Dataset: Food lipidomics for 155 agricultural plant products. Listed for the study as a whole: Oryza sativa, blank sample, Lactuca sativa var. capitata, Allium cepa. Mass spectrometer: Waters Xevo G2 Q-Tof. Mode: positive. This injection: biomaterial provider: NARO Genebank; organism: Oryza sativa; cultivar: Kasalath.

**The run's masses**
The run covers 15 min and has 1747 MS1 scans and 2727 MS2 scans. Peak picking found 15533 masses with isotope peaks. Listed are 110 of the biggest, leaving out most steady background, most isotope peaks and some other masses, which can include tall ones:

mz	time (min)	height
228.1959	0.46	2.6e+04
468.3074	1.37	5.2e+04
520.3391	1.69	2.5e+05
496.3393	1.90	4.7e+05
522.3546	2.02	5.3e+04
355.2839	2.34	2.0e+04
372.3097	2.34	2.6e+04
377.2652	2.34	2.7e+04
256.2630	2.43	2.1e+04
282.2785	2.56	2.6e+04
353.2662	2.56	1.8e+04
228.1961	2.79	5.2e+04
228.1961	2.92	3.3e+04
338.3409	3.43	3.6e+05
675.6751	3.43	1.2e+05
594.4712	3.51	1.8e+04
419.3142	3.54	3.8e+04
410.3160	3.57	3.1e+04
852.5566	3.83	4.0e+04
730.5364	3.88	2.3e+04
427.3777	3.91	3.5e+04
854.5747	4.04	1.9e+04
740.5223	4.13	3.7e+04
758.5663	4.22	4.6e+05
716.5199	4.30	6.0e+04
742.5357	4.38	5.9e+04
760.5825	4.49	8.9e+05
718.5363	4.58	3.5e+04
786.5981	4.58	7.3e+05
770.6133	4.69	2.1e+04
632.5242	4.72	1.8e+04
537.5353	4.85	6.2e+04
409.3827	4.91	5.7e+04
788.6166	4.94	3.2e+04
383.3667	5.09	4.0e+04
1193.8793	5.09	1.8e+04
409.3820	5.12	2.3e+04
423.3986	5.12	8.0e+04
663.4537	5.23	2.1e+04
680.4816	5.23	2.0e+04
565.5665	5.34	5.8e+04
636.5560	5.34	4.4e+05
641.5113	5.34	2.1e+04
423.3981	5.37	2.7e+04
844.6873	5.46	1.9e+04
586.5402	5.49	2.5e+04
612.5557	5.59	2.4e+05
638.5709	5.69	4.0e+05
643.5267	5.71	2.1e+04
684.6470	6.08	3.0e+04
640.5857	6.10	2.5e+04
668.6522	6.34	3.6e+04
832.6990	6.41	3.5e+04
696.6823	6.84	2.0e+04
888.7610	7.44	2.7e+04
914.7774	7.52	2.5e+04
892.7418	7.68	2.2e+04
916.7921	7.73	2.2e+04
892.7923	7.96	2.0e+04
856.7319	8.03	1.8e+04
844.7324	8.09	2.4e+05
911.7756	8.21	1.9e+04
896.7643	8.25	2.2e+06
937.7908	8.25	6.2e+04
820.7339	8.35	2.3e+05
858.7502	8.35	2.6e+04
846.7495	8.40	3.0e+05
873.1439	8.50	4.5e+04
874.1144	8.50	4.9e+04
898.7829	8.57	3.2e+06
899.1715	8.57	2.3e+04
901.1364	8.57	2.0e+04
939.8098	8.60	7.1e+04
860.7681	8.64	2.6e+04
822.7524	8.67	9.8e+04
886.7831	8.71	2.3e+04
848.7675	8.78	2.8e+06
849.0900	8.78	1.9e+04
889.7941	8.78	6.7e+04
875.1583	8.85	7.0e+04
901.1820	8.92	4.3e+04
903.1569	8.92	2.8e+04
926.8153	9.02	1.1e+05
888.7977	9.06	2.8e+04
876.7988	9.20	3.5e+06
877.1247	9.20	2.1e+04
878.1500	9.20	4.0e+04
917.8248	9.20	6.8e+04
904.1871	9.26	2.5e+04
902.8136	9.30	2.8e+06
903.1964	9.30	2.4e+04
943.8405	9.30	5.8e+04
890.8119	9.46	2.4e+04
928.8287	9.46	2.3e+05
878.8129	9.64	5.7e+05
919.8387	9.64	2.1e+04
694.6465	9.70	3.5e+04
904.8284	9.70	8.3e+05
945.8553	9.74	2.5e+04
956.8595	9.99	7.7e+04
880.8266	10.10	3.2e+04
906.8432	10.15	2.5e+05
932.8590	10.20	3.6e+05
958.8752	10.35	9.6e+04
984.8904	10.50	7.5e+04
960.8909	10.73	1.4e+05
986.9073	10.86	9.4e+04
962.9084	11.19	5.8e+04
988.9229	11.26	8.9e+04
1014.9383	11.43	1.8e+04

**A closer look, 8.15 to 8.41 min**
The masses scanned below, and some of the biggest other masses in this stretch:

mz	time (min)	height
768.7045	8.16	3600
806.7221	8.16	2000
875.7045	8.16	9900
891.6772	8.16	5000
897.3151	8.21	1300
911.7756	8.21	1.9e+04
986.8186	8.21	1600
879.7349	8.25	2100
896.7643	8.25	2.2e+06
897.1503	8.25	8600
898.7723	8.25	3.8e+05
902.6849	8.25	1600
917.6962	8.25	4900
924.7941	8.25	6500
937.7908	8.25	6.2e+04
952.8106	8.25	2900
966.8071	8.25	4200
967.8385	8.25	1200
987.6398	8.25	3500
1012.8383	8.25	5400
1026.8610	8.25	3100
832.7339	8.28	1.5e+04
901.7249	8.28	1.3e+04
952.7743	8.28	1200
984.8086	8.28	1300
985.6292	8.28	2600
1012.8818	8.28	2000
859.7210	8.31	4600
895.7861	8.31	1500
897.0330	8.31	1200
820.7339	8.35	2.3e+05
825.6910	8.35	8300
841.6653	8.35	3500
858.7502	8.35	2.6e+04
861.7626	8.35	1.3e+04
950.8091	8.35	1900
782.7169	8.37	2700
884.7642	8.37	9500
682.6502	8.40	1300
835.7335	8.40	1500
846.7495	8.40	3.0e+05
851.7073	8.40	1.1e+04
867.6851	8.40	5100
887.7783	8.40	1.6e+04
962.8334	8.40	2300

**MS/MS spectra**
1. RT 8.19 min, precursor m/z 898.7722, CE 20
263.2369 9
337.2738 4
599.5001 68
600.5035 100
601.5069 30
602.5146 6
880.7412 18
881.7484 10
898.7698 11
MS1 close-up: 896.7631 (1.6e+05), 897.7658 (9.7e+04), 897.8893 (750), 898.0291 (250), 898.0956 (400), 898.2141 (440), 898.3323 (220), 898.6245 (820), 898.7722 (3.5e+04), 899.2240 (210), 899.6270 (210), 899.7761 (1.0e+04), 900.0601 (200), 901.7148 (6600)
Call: Ion formula C57H102NO6+; adduct and structure open. The selected precursor is its M+2 isotope peak.

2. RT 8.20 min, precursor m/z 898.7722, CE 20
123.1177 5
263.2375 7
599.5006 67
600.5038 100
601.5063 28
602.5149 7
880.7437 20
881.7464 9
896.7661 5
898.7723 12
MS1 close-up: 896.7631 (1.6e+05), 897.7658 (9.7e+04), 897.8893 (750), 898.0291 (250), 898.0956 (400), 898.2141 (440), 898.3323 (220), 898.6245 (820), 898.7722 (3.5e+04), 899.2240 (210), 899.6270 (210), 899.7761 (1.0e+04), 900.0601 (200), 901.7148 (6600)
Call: Ion formula C57H102NO6+; adduct and structure open. The selected precursor is its M+2 isotope peak.

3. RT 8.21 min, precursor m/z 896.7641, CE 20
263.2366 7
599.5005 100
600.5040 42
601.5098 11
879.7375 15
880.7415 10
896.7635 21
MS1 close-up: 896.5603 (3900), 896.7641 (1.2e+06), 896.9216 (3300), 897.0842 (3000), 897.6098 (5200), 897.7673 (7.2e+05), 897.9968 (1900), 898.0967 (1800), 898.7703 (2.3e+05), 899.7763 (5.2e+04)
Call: Level 3: TG 54:6 | C57H98O6 | [M+NH4]+. Sum composition; the individual chains are not resolved.
Fragment ions: 896.7635 C57H102NO6+ (precursor); 880.7415 C56H98NO6+ (CH4 lost); 879.7375 C57H99O6+ (NH3 lost); 599.5005 C39H67O4+; 263.2366 C18H31O+

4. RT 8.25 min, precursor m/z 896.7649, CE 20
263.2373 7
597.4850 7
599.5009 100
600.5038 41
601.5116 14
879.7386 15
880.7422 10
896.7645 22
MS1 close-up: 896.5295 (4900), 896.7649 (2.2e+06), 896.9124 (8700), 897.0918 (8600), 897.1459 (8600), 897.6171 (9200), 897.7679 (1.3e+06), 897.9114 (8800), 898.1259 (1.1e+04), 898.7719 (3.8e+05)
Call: Level 3: TG 54:6 | C57H98O6 | [M+NH4]+. Sum composition; the individual chains are not resolved.
Fragment ions: 896.7645 C57H102NO6+ (precursor); 880.7422 C56H98NO6+ (CH4 lost); 879.7386 C57H99O6+ (NH3 lost); 599.5009 C39H67O4+; 597.4850 C39H65O4+; 263.2373 C18H31O+

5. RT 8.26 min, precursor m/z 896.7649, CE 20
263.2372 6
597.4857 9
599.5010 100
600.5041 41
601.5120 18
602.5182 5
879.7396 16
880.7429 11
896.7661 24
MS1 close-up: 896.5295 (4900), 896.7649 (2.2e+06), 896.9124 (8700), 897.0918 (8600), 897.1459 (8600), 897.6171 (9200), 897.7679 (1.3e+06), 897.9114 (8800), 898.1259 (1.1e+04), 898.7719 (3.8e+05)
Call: [M+NH4]+ of TG 54:6, C57H98O6 (rule-based lipid annotation).
Fragment ions: 896.7661 C57H102NO6+ (precursor); 880.7429 C56H98NO6+ (CH4 lost); 879.7396 C57H99O6+ (NH3 lost); 599.5010 C39H67O4+; 597.4857 C39H65O4+; 263.2372 C18H31O+

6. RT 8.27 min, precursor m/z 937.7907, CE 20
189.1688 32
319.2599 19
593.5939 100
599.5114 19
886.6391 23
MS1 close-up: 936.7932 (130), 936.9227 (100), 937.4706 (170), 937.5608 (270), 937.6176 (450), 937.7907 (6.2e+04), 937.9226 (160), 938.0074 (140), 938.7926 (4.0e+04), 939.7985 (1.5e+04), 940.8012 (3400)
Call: Ion formula C59H105N2O6+; adduct and structure open. Another ion of the same compound would help confirm this.
Fragment ions: 593.5939 C38H77N2O2+; 319.2599 C16H35N2O4+

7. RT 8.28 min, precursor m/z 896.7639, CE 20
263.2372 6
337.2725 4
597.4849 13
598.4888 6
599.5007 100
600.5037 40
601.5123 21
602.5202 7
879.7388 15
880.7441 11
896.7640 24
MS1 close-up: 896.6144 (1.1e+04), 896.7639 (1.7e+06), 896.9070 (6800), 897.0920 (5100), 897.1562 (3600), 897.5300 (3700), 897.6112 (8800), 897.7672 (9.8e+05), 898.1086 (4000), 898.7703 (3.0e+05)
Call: [M+NH4]+ of TG 54:6, C57H98O6 (rule-based lipid annotation). Only the total of carbons and double bonds is known.
Fragment ions: 896.7640 C57H102NO6+ (precursor); 880.7441 C56H98NO6+ (CH4 lost); 879.7388 C57H99O6+ (NH3 lost); 599.5007 C39H67O4+; 597.4849 C39H65O4+; 337.2725 C21H37O3+; 263.2372 C18H31O+

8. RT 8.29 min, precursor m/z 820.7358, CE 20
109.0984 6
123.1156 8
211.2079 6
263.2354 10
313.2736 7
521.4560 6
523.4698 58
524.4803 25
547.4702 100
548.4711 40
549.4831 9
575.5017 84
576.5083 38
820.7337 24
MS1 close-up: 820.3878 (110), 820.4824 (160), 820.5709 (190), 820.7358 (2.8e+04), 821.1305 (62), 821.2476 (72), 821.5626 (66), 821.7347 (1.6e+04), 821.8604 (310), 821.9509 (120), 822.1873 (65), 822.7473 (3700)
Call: Ion formula C51H98NO6+; adduct and structure open. Class: Glycerolipids.
Fragment ions: 820.7337 C51H98NO6+ (precursor); 576.5083 C37H68O4+•; 575.5017 C37H67O4+; 547.4702 C35H63O4+; 523.4698 C33H63O4+; 521.4560 C33H61O4+; 313.2736 C19H37O3+; 263.2354 C18H31O+; 123.1156 C9H15+

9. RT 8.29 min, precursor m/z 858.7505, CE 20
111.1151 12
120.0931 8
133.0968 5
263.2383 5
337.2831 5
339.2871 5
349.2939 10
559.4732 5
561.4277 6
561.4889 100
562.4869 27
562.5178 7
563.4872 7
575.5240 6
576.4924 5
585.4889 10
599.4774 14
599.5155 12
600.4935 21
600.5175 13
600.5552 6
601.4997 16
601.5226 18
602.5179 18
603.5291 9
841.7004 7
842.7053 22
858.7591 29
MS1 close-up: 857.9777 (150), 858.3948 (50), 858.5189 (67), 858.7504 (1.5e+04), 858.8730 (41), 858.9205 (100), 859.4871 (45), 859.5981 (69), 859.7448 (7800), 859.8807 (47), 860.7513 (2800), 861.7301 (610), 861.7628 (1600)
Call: Ion formula C54H100NO6+; adduct and structure open. Class: Glycerolipids.
Fragment ions: 858.7591 C54H100NO6+ (precursor); 602.5179 C38H68NO4+; 601.5226 C39H69O4+; 600.5552 C36H74NO5+; 600.5175 C35H70NO6+; 585.4889 C38H65O4+; 575.5240 C34H71O6+; 562.5178 C36H68NO3+; 562.4869 C35H64NO4+; 561.4889 C36H65O4+; 559.4732 C36H63O4+; 349.2939 C19H41O5+; 339.2871 C21H39O3+; 263.2383 C18H31O+

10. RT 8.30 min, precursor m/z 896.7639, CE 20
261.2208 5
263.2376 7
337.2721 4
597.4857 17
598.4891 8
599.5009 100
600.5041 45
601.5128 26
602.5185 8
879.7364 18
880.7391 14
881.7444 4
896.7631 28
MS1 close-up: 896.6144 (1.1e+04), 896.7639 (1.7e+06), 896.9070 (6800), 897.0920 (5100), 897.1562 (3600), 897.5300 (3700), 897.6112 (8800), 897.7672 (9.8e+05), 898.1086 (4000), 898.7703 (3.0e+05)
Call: [M+NH4]+ of TG 54:6, C57H98O6 (rule-based lipid annotation). Only the total of carbons and double bonds is known.
Fragment ions: 896.7631 C57H102NO6+ (precursor); 880.7391 C56H98NO6+ (CH4 lost); 599.5009 C39H67O4+; 597.4857 C39H65O4+; 337.2721 C21H37O3+; 263.2376 C18H31O+; 261.2208 C18H29O+

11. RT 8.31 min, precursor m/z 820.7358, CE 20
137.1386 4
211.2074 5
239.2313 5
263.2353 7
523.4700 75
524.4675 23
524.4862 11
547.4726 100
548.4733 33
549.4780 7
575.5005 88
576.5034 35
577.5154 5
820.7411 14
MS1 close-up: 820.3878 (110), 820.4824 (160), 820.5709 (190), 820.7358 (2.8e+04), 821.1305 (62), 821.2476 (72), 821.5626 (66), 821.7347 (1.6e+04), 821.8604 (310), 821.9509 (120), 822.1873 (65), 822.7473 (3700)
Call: Ion formula C51H98NO6+; adduct and structure open. Class: Glycerolipids.
Fragment ions: 820.7411 C51H98NO6+ (precursor); 577.5154 C37H69O4+; 575.5005 C37H67O4+; 547.4726 C35H63O4+; 524.4675 C32H62NO4+; 523.4700 C33H63O4+; 263.2353 C18H31O+

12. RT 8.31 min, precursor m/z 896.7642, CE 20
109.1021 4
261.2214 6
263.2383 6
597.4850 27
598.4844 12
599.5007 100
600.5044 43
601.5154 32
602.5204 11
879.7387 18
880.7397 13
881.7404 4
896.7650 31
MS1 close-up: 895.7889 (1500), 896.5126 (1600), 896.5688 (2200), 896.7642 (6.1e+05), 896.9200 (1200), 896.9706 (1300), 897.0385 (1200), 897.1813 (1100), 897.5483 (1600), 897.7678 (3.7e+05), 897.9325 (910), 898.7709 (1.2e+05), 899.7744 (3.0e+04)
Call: Level 3: TG 54:6 | C57H98O6 | [M+NH4]+.
Fragment ions: 896.7650 C57H102NO6+ (precursor); 880.7397 C56H98NO6+ (CH4 lost); 879.7387 C57H99O6+ (NH3 lost); 601.5154 C39H69O4+; 599.5007 C39H67O4+; 598.4844 C38H64NO4+; 597.4850 C39H65O4+; 263.2383 C18H31O+; 261.2214 C18H29O+; 109.1021 C8H13+

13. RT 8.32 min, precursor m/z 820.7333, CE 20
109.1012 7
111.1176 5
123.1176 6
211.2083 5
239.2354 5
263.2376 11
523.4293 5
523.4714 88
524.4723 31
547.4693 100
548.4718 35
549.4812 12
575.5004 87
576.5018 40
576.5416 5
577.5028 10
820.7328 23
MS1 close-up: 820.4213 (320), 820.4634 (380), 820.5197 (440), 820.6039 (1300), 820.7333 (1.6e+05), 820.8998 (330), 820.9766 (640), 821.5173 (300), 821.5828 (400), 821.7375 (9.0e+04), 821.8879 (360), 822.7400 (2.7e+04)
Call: Ion formula C51H98NO6+; adduct and structure open. Class: Glycerolipids.
Fragment ions: 820.7328 C51H98NO6+ (precursor); 575.5004 C37H67O4+; 547.4693 C35H63O4+; 523.4714 C33H63O4+; 263.2376 C18H31O+; 239.2354 C16H31O+; 123.1176 C9H15+; 111.1176 C8H15+; 109.1012 C8H13+

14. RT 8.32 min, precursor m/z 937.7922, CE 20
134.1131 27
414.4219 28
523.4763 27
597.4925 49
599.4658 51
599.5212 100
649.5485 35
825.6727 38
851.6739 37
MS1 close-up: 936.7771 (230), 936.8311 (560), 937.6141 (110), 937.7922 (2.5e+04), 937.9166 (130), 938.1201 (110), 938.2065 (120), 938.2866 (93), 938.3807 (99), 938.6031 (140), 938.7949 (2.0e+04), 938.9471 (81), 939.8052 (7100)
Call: Ion formula C59H105N2O6+; adduct and structure open. Another ion of the same compound would help confirm this.
Fragment ions: 825.6727 C51H89N2O6+ (C8H16 lost); 649.5485 C39H73N2O5+; 599.5212 C36H71O6+; 599.4658 C38H63O5+; 523.4763 C36H61NO+•; 414.4219 C30H54+•

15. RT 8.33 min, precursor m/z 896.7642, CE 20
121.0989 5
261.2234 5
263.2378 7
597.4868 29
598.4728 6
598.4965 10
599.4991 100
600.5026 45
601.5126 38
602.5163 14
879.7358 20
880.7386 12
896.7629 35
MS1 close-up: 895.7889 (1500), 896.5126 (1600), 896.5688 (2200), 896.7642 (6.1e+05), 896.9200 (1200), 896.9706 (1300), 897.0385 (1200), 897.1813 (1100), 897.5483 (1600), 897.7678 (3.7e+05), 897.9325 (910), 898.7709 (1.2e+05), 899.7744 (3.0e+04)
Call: Ion formula C57H102NO6+; adduct and structure open. Class: Glycerolipids.
Fragment ions: 896.7629 C57H102NO6+ (precursor); 880.7386 C56H98NO6+ (CH4 lost); 599.4991 C39H67O4+; 598.4965 C39H66O4+•; 597.4868 C39H65O4+; 263.2378 C18H31O+

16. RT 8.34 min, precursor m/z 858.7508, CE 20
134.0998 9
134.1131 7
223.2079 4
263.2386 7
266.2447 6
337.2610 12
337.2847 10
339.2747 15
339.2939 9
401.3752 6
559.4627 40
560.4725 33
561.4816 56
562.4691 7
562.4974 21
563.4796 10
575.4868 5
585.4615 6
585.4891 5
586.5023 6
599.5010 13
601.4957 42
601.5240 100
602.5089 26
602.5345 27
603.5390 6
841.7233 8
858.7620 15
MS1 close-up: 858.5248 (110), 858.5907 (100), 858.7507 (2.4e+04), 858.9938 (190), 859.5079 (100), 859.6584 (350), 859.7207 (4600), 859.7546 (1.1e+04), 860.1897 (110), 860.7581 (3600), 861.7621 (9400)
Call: Ion formula C54H100NO6+; adduct and structure open. Class: Glycerolipids.
Fragment ions: 858.7620 C54H100NO6+ (precursor); 841.7233 C54H97O6+ (NH3 lost); 602.5345 C35H72NO6+; 599.5010 C39H67O4+; 586.5023 C34H68NO6+; 585.4891 C38H65O4+; 562.4974 C36H66O4+•; 559.4627 C35H61NO4+•; 401.3752 C28H49O+; 263.2386 C18H31O+

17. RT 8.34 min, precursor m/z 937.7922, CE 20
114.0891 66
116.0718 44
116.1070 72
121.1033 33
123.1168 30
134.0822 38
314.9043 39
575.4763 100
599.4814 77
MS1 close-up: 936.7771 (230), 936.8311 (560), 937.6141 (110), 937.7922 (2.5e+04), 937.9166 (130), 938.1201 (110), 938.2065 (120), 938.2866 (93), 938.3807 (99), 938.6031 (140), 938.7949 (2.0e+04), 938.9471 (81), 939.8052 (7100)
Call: Ion formula C59H105N2O6+; adduct and structure open. Another ion of the same compound would help confirm this.
Fragment ions: 599.4814 C37H63N2O4+; 575.4763 C35H63N2O4+; 134.0822 C5H12NO3+; 123.1168 C9H15+; 116.1070 C6H14NO+; 116.0718 C5H10NO2+

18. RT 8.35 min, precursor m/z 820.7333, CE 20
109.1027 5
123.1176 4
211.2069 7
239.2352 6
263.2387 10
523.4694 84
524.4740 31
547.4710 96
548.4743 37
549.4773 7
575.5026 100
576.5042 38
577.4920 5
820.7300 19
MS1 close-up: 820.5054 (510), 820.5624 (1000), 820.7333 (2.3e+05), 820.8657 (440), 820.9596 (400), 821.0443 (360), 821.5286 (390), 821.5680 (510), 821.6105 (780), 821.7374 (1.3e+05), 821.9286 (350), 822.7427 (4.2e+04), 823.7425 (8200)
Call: Level 3: TG 48:2 | C51H94O6 | [M+NH4]+. Sum composition; the individual chains are not resolved.
Fragment ions: 820.7300 C51H98NO6+ (precursor); 575.5026 C37H67O4+; 547.4710 C35H63O4+; 523.4694 C33H63O4+; 263.2387 C18H31O+; 239.2352 C16H31O+; 211.2069 C14H27O+; 123.1176 C9H15+

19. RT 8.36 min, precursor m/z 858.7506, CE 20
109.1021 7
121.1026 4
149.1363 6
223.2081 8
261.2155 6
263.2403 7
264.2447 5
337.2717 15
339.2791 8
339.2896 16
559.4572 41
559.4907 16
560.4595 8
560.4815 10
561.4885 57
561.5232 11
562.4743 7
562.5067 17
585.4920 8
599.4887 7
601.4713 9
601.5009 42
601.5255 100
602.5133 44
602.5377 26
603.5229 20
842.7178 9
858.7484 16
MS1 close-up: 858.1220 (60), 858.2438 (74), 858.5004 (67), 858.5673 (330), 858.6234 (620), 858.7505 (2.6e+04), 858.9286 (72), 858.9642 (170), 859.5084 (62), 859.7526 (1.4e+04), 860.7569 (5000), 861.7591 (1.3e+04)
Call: Ion formula C54H100NO6+; adduct and structure open. Class: Glycerolipids.
Fragment ions: 858.7484 C54H100NO6+ (precursor); 842.7178 C53H96NO6+ (CH4 lost); 603.5229 C38H69NO4+•; 602.5377 C35H72NO6+; 602.5133 C38H68NO4+; 585.4920 C38H65O4+; 562.5067 C32H68NO6+; 561.5232 C37H69O3+; 561.4885 C36H65O4+; 560.4815 C36H64O4+•; 559.4907 C33H67O6+; 559.4572 C35H61NO4+•; 339.2896 C21H39O3+; 337.2717 C21H37O3+; 109.1021 C8H13+

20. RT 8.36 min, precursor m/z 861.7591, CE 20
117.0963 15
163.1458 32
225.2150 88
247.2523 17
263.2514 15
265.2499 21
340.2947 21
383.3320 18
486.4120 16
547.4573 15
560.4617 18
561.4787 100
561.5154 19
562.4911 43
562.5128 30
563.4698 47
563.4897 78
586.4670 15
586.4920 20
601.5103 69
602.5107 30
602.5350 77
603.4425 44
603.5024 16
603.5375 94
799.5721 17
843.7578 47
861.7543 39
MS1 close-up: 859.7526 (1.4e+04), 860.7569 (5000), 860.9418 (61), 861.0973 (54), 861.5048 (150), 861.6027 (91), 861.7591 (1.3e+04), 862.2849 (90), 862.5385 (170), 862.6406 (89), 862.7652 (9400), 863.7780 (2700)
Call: Tentative composition C53H101N2O6+. Another ion of the same compound would help confirm this.
Fragment ions: 843.7578 C53H99N2O5+ (H2O lost); 603.5375 C39H71O4+; 603.5024 C38H67O5+; 602.5350 C35H72NO6+; 601.5103 C38H67NO4+•; 563.4897 C35H65NO4+•; 563.4698 C35H63O5+; 561.5154 C36H67NO3+•; 561.4787 C35H63NO4+•; 547.4573 C34H61NO4+•; 486.4120 C28H56NO5+; 383.3320 C27H43O+

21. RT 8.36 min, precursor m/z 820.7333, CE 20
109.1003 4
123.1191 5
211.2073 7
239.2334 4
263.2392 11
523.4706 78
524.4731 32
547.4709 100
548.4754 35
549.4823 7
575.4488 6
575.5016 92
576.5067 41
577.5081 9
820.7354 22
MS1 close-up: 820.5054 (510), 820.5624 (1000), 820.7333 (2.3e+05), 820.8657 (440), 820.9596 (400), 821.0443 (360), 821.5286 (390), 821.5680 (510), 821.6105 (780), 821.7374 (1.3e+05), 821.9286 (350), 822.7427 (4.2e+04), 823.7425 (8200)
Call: [M+NH4]+ of TG 48:2, C51H94O6 (rule-based lipid annotation). Only the total of carbons and double bonds is known.
Fragment ions: 820.7354 C51H98NO6+ (precursor); 575.5016 C37H67O4+; 547.4709 C35H63O4+; 523.4706 C33H63O4+; 211.2073 C14H27O+; 109.1003 C8H13+

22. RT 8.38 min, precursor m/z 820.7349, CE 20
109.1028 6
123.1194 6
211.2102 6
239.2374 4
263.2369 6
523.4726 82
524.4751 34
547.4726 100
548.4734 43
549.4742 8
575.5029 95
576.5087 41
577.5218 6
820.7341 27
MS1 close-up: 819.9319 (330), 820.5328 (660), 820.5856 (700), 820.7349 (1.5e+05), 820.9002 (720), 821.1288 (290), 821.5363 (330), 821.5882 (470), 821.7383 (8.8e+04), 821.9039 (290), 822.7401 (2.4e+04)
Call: Lipid: TG 48:2 (C51H94O6, [M+NH4]+). Sum composition; the individual chains are not resolved.
Fragment ions: 820.7341 C51H98NO6+ (precursor); 577.5218 C37H69O4+; 575.5029 C37H67O4+; 547.4726 C35H63O4+; 523.4726 C33H63O4+; 263.2369 C18H31O+; 239.2374 C16H31O+

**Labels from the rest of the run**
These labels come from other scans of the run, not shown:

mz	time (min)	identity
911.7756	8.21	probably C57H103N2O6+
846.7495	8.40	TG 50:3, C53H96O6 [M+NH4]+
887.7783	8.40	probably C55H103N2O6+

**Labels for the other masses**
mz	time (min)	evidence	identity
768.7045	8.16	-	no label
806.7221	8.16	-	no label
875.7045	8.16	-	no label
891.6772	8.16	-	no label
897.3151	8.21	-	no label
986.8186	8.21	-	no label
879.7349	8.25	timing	probably [M+H]+ of the molecule that gives 896.7643 (TG 54:6)
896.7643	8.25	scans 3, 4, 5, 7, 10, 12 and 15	TG 54:6, C57H98O6 [M+NH4]+
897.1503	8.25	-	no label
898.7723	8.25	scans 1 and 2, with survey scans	probably an isotope peak of 896.7643
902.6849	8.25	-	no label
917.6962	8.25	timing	probably [M+K]+ of the molecule that gives 896.7643 (TG 54:6)
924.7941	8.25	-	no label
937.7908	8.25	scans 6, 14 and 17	probably C59H105N2O6+
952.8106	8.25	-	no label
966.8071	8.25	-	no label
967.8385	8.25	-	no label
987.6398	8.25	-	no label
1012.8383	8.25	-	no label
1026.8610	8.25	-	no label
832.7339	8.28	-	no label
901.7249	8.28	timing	probably [M+Na]+ of the molecule that gives 896.7643 (TG 54:6)
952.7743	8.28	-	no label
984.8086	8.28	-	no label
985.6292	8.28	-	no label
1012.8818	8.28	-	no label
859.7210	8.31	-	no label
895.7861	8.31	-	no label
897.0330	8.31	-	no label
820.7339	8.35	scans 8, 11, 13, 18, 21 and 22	TG 48:2, C51H94O6 [M+NH4]+
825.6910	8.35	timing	probably [M+Na]+ of the molecule that gives 820.7339 (TG 48:2)
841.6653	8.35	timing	probably [M+K]+ of the molecule that gives 820.7339 (TG 48:2)
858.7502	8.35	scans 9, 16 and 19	C54H100NO6+
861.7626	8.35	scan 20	tentatively C53H101N2O6+
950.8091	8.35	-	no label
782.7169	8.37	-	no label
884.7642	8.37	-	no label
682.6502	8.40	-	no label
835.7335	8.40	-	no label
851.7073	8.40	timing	probably [M+Na]+ of the molecule that gives 846.7495 (TG 50:3)
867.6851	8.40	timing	probably [M+K]+ of the molecule that gives 846.7495 (TG 50:3)
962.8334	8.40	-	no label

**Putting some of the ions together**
- At 8.25 min, 4 masses probably come from one molecule, TG 54:6 (C57H98O6): 896.7643 [M+NH4]+, 879.7349 [M+H]+, 901.7249 [M+Na]+ and 917.6962 [M+K]+.
- At 8.35 min, 3 masses probably come from one molecule, TG 48:2 (C51H94O6): 820.7339 [M+NH4]+, 825.6910 [M+Na]+ and 841.6653 [M+K]+.
- At 8.40 min, 3 masses probably come from one molecule, TG 50:3 (C53H96O6): 846.7495 [M+NH4]+, 851.7073 [M+Na]+ and 867.6851 [M+K]+.